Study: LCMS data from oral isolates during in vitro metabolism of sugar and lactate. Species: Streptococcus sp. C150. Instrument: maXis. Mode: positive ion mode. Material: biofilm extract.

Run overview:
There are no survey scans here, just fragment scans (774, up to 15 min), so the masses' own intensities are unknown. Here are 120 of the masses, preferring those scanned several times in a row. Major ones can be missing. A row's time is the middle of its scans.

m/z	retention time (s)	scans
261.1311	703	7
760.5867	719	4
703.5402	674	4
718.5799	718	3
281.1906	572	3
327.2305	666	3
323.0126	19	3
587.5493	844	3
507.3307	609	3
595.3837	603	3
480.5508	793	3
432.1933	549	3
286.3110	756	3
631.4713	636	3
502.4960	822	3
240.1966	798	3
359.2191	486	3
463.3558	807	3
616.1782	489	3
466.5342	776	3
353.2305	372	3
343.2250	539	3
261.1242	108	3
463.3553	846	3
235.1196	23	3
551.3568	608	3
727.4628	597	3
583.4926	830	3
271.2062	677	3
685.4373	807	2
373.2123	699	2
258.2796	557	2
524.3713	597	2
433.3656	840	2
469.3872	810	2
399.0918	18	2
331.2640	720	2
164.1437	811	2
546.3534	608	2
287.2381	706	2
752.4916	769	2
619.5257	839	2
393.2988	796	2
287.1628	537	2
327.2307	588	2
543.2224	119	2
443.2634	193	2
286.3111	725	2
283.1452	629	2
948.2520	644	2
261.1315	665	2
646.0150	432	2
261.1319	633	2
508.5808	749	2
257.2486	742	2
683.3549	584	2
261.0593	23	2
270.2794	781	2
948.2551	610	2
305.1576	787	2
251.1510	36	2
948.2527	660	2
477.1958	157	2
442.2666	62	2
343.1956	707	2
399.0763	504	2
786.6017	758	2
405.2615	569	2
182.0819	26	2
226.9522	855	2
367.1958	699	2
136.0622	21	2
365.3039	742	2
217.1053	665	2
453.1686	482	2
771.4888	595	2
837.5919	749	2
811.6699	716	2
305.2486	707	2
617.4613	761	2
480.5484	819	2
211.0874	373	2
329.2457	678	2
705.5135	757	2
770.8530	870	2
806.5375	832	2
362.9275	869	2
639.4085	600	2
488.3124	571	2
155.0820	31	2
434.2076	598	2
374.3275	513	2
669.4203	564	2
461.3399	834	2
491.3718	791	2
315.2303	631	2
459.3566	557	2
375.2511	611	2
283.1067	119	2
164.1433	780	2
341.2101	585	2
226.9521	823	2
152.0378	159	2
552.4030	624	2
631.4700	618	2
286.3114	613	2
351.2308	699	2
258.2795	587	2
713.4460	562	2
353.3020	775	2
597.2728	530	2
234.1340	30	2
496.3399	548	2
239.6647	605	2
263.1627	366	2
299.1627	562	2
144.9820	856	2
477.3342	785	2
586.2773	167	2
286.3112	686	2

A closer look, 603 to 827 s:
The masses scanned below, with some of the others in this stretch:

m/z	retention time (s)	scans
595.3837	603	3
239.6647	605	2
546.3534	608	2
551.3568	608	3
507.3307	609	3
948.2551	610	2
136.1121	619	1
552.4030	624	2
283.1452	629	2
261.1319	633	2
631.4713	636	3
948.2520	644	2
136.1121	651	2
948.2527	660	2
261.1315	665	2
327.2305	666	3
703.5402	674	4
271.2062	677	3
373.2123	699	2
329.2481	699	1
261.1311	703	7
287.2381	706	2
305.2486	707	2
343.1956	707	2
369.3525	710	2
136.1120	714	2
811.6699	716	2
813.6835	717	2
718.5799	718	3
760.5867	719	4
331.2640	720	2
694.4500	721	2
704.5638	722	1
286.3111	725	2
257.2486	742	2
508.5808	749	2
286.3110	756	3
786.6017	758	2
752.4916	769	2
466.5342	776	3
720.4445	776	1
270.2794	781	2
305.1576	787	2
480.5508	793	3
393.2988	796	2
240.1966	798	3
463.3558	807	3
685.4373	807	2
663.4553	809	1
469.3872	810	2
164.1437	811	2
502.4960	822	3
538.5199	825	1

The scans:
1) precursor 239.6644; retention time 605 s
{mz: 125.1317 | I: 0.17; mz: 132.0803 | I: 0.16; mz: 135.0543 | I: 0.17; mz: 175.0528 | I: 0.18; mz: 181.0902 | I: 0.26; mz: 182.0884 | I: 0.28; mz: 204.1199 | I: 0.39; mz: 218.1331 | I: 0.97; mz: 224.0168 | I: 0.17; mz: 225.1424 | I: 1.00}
Not annotated.

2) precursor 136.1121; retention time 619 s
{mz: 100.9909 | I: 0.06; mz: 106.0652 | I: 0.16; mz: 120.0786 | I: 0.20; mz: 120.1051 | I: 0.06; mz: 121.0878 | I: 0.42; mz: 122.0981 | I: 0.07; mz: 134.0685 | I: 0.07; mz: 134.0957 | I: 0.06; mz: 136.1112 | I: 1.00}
The ion is C9H14N+. Class: Pyridines and derivatives.
Peak formulas, by exact mass:
136.1112 = precursor
120.0786 = C8H10N+ (CH4 lost)
106.0652 = C7H8N+ (C2H6 lost)

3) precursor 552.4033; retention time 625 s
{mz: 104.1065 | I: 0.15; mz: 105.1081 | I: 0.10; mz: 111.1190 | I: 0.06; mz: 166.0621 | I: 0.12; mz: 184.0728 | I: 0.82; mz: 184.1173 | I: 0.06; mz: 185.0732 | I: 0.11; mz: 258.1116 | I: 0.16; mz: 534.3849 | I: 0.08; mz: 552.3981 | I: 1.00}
LPC 20:0, C28H58NO7P, [M+H]+; lysophosphatidylcholine by its class-specific fragments.
Peak formulas, by exact mass:
552.3981 = precursor
534.3849 = C28H57NO6P+ (H2O lost)
184.0728 = C5H15NO4P+
166.0621 = C5H13NO3P+
104.1065 = C5H14NO+

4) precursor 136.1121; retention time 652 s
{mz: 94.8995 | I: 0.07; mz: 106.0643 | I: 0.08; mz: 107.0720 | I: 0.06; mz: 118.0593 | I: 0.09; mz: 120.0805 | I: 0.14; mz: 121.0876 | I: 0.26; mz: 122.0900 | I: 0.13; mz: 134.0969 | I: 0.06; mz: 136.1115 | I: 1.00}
The ion is C9H14N+.
Peak formulas, by exact mass:
136.1115 = precursor
120.0805 = C8H10N+ (CH4 lost)
106.0643 = C7H8N+ (C2H6 lost)

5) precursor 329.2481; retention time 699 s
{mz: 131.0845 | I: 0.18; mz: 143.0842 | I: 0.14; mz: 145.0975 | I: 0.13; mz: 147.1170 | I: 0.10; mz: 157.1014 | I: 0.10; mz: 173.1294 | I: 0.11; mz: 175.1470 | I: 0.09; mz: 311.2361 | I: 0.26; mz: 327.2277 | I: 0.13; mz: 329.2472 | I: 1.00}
The ion is C22H33O2+.
Peak formulas, by exact mass:
329.2472 = precursor
311.2361 = C22H31O+ (H2O lost)
175.1470 = C13H19+
157.1014 = C12H13+
147.1170 = C11H15+
143.0842 = C11H11+
131.0845 = C10H11+

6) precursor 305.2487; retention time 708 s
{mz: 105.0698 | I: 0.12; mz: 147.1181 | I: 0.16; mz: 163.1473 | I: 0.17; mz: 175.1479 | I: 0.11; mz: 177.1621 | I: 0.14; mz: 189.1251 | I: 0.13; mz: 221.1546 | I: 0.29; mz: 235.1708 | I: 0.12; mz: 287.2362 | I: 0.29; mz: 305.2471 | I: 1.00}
The ion is C20H33O2+.
Peak formulas, by exact mass:
305.2471 = precursor
287.2362 = C20H31O+ (H2O lost)
235.1708 = C15H23O2+ (C5H10 lost)
221.1546 = C14H21O2+ (C6H12 lost)
189.1251 = C13H17O+
177.1621 = C13H21+
175.1479 = C13H19+
163.1473 = C12H19+
147.1181 = C11H15+
105.0698 = C8H9+

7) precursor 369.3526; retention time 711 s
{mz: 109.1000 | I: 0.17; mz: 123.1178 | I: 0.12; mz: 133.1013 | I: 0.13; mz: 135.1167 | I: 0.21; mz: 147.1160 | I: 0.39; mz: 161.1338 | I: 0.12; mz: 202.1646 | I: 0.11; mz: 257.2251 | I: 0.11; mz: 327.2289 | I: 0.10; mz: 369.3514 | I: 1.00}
The ion is C27H45+.
Peak formulas, by exact mass:
369.3514 = precursor
257.2251 = C19H29+
161.1338 = C12H17+
147.1160 = C11H15+
135.1167 = C10H15+
133.1013 = C10H13+
123.1178 = C9H15+
109.1000 = C8H13+

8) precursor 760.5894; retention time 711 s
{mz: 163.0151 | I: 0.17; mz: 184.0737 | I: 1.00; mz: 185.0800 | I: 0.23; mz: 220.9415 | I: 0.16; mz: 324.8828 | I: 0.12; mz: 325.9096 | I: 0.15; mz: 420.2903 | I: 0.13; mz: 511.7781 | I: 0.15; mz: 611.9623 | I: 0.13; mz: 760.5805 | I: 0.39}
[M+H]+ of PC 34:1, C42H82NO8P (rule-based lipid annotation).
Peak formulas, by exact mass:
760.5805 = precursor
163.0151 = C5H8O4P+

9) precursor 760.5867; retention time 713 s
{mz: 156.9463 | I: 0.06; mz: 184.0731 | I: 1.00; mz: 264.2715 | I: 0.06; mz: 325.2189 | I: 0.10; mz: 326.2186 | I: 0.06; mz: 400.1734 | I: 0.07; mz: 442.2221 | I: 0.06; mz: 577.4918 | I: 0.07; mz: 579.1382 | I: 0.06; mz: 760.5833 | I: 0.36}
Lipid: PC 34:1 (C42H82NO8P, [M+H]+).
Peak formulas, by exact mass:
760.5833 = precursor
184.0731 = C5H15NO4P+

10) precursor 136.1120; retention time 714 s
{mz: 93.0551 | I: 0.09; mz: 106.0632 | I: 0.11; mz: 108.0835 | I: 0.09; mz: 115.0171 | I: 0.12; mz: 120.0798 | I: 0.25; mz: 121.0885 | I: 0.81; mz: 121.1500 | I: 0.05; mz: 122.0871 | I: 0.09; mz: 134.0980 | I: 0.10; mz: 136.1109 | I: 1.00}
The ion is C9H14N+.
Peak formulas, by exact mass:
136.1109 = precursor
120.0798 = C8H10N+ (CH4 lost)
106.0632 = C7H8N+ (C2H6 lost)

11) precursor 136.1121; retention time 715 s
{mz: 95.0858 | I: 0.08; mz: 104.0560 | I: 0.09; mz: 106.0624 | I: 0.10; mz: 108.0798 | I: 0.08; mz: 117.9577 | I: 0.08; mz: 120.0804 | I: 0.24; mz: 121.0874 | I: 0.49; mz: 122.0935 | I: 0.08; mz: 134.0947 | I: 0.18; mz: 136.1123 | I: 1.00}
The ion is C9H14N+. Class: Pyridines and derivatives.
Peak formulas, by exact mass:
136.1123 = precursor
120.0804 = C8H10N+ (CH4 lost)
108.0798 = C7H10N+ (C2H4 lost)
95.0858 = C7H11+ (C2H3N lost)

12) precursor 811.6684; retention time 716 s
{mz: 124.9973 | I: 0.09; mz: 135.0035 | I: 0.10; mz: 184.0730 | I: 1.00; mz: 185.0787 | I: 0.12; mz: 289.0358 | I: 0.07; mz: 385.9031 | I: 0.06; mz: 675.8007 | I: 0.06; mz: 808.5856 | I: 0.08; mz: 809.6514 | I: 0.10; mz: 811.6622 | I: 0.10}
SM 42:3;O2, C47H91N2O6P, [M+H]+; sphingomyelin by its class-specific fragments.
Peak formulas, by exact mass:
811.6622 = precursor
184.0730 = C5H15NO4P+
124.9973 = C4HN2O3+

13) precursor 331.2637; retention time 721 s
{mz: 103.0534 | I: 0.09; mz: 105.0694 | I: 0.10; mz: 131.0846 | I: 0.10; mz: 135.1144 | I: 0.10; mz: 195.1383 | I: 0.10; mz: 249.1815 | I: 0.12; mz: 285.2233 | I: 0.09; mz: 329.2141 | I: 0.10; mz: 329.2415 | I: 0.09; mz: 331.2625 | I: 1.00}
The ion is C22H35O2+.
Peak formulas, by exact mass:
331.2625 = precursor
285.2233 = C20H29O+ (C2H6O lost)
249.1815 = C16H25O2+ (C6H10 lost)
195.1383 = C12H19O2+
131.0846 = C10H11+
105.0694 = C8H9+
103.0534 = C8H7+

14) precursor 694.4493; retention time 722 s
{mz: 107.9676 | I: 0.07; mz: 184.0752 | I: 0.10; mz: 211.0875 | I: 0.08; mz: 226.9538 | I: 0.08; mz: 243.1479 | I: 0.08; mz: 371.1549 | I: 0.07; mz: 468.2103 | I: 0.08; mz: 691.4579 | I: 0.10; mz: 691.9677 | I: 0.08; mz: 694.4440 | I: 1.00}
Level 3: PC 30:6 | C38H64NO8P | [M+H]+.
Peak formulas, by exact mass:
694.4440 = precursor
468.2103 = C23H35NO7P+
184.0752 = C12H10NO+

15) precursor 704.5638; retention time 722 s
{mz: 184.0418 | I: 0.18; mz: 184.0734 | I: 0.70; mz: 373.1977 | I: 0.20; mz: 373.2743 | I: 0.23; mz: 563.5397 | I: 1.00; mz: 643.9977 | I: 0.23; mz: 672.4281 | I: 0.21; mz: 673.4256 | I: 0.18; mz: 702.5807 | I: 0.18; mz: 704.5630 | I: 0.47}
Best ion formula, uncertain: C39H79NO7P+. Class: Glycerophospholipids.
Peak formulas, by exact mass:
704.5630 = precursor
563.5397 = C37H71O3+
373.2743 = C24H37O3+

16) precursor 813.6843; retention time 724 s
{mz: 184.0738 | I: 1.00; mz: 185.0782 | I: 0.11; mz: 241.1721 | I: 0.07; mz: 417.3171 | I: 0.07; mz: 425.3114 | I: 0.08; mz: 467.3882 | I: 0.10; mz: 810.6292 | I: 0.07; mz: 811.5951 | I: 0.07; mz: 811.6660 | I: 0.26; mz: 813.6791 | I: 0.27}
Level 3: SM 42:2;O2 | C47H93N2O6P | [M+H]+.

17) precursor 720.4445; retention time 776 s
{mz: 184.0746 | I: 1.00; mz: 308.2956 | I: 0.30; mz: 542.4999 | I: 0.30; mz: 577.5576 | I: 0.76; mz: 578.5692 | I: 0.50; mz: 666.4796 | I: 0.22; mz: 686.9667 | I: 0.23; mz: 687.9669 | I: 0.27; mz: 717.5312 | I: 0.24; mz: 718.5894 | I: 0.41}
Tentatively the lipid PC 28:3;O3 (C36H66NO11P, [M+H]+). Much of the strong signal is not assigned to this ion.

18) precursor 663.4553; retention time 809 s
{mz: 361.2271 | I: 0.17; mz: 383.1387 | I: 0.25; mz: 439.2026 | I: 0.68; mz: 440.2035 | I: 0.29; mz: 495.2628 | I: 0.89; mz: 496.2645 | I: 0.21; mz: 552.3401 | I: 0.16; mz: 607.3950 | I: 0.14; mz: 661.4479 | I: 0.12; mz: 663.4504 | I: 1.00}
The ion is C42H64O4P+. Class: Organic phosphoric acids and derivatives.
Peak formulas, by exact mass:
663.4504 = precursor
607.3950 = C38H56O4P+ (C4H8 lost)
495.2628 = C30H40O4P+
439.2026 = C26H32O4P+
383.1387 = C22H24O4P+
Ranked candidates for C42H63O4P [M+H]+:
0.15 Tris(2,4-di-tert-butylphenyl)phosphate, CC(C)(C)c1ccc(OP(=O)(Oc2ccc(C(C)(C)C)cc2C(C)(C)C)Oc2ccc(C(C)(C)C)cc2C(C)(C)C)c(C(C)(C)C)c1
0.85 none of these

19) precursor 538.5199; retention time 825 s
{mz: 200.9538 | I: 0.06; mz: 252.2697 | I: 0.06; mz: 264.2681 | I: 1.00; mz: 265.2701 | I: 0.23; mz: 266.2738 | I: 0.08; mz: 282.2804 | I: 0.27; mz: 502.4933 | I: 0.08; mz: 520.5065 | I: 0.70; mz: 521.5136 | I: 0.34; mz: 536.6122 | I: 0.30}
Lipid: Cer 18:1;O2/16:0 (C34H67NO3, [M+H]+). Double-bond positions are not determined.
Peak formulas, by exact mass:
520.5065 = C34H66NO2+ (H2O lost)
502.4933 = C34H64NO+ (2 H2O lost)
282.2804 = C18H36NO+
264.2681 = C18H34N+
252.2697 = C17H34N+

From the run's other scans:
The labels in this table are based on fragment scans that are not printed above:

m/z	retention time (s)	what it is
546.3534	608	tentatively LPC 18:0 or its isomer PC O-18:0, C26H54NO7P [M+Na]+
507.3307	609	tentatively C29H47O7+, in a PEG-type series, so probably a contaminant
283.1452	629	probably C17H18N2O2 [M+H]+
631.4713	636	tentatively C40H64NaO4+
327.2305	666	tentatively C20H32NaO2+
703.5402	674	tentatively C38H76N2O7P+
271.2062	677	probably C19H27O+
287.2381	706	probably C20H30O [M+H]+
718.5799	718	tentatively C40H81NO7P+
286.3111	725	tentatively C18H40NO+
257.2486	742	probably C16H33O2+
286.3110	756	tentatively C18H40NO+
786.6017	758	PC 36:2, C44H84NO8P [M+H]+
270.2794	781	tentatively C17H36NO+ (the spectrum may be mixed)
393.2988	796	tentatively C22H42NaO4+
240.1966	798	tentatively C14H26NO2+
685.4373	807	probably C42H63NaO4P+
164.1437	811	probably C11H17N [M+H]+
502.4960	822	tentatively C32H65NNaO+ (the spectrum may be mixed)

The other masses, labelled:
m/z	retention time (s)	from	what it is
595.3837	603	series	probably a PEG-type polymer or detergent, in a series with steps of C2H4O
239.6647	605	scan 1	not assigned
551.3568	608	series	probably a PEG-type polymer or detergent, in a series with steps of C2H4O
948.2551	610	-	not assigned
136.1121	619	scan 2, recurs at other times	C9H14N+ (perhaps background, or a peak's tail)
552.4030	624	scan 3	LPC 20:0, C28H58NO7P [M+H]+
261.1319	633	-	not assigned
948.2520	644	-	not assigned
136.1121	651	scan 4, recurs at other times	C9H14N+ (perhaps background, or a peak's tail)
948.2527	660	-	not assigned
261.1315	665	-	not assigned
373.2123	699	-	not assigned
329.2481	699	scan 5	C22H33O2+
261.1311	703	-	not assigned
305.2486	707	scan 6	C20H33O2+
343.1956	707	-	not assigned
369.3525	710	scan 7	C27H45+
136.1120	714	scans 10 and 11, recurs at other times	C9H14N+ (perhaps background, or a peak's tail)
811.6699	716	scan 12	SM 42:3;O2, C47H91N2O6P [M+H]+
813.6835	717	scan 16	SM 42:2;O2, C47H93N2O6P [M+H]+
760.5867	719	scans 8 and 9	PC 34:1, C42H82NO8P [M+H]+
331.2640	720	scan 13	C22H35O2+
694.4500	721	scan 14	PC 30:6, C38H64NO8P [M+H]+, though it lies in a PEG-type series
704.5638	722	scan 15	tentatively C39H79NO7P+
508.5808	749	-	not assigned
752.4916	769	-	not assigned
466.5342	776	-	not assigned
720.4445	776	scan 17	tentatively PC 28:3;O3, C36H66NO11P [M+H]+ (the spectrum may be mixed)
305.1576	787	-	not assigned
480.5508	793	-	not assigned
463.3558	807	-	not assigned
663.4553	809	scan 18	C42H64O4P+
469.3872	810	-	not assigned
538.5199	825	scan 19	Cer 18:1;O2/16:0, C34H67NO3 [M+H]+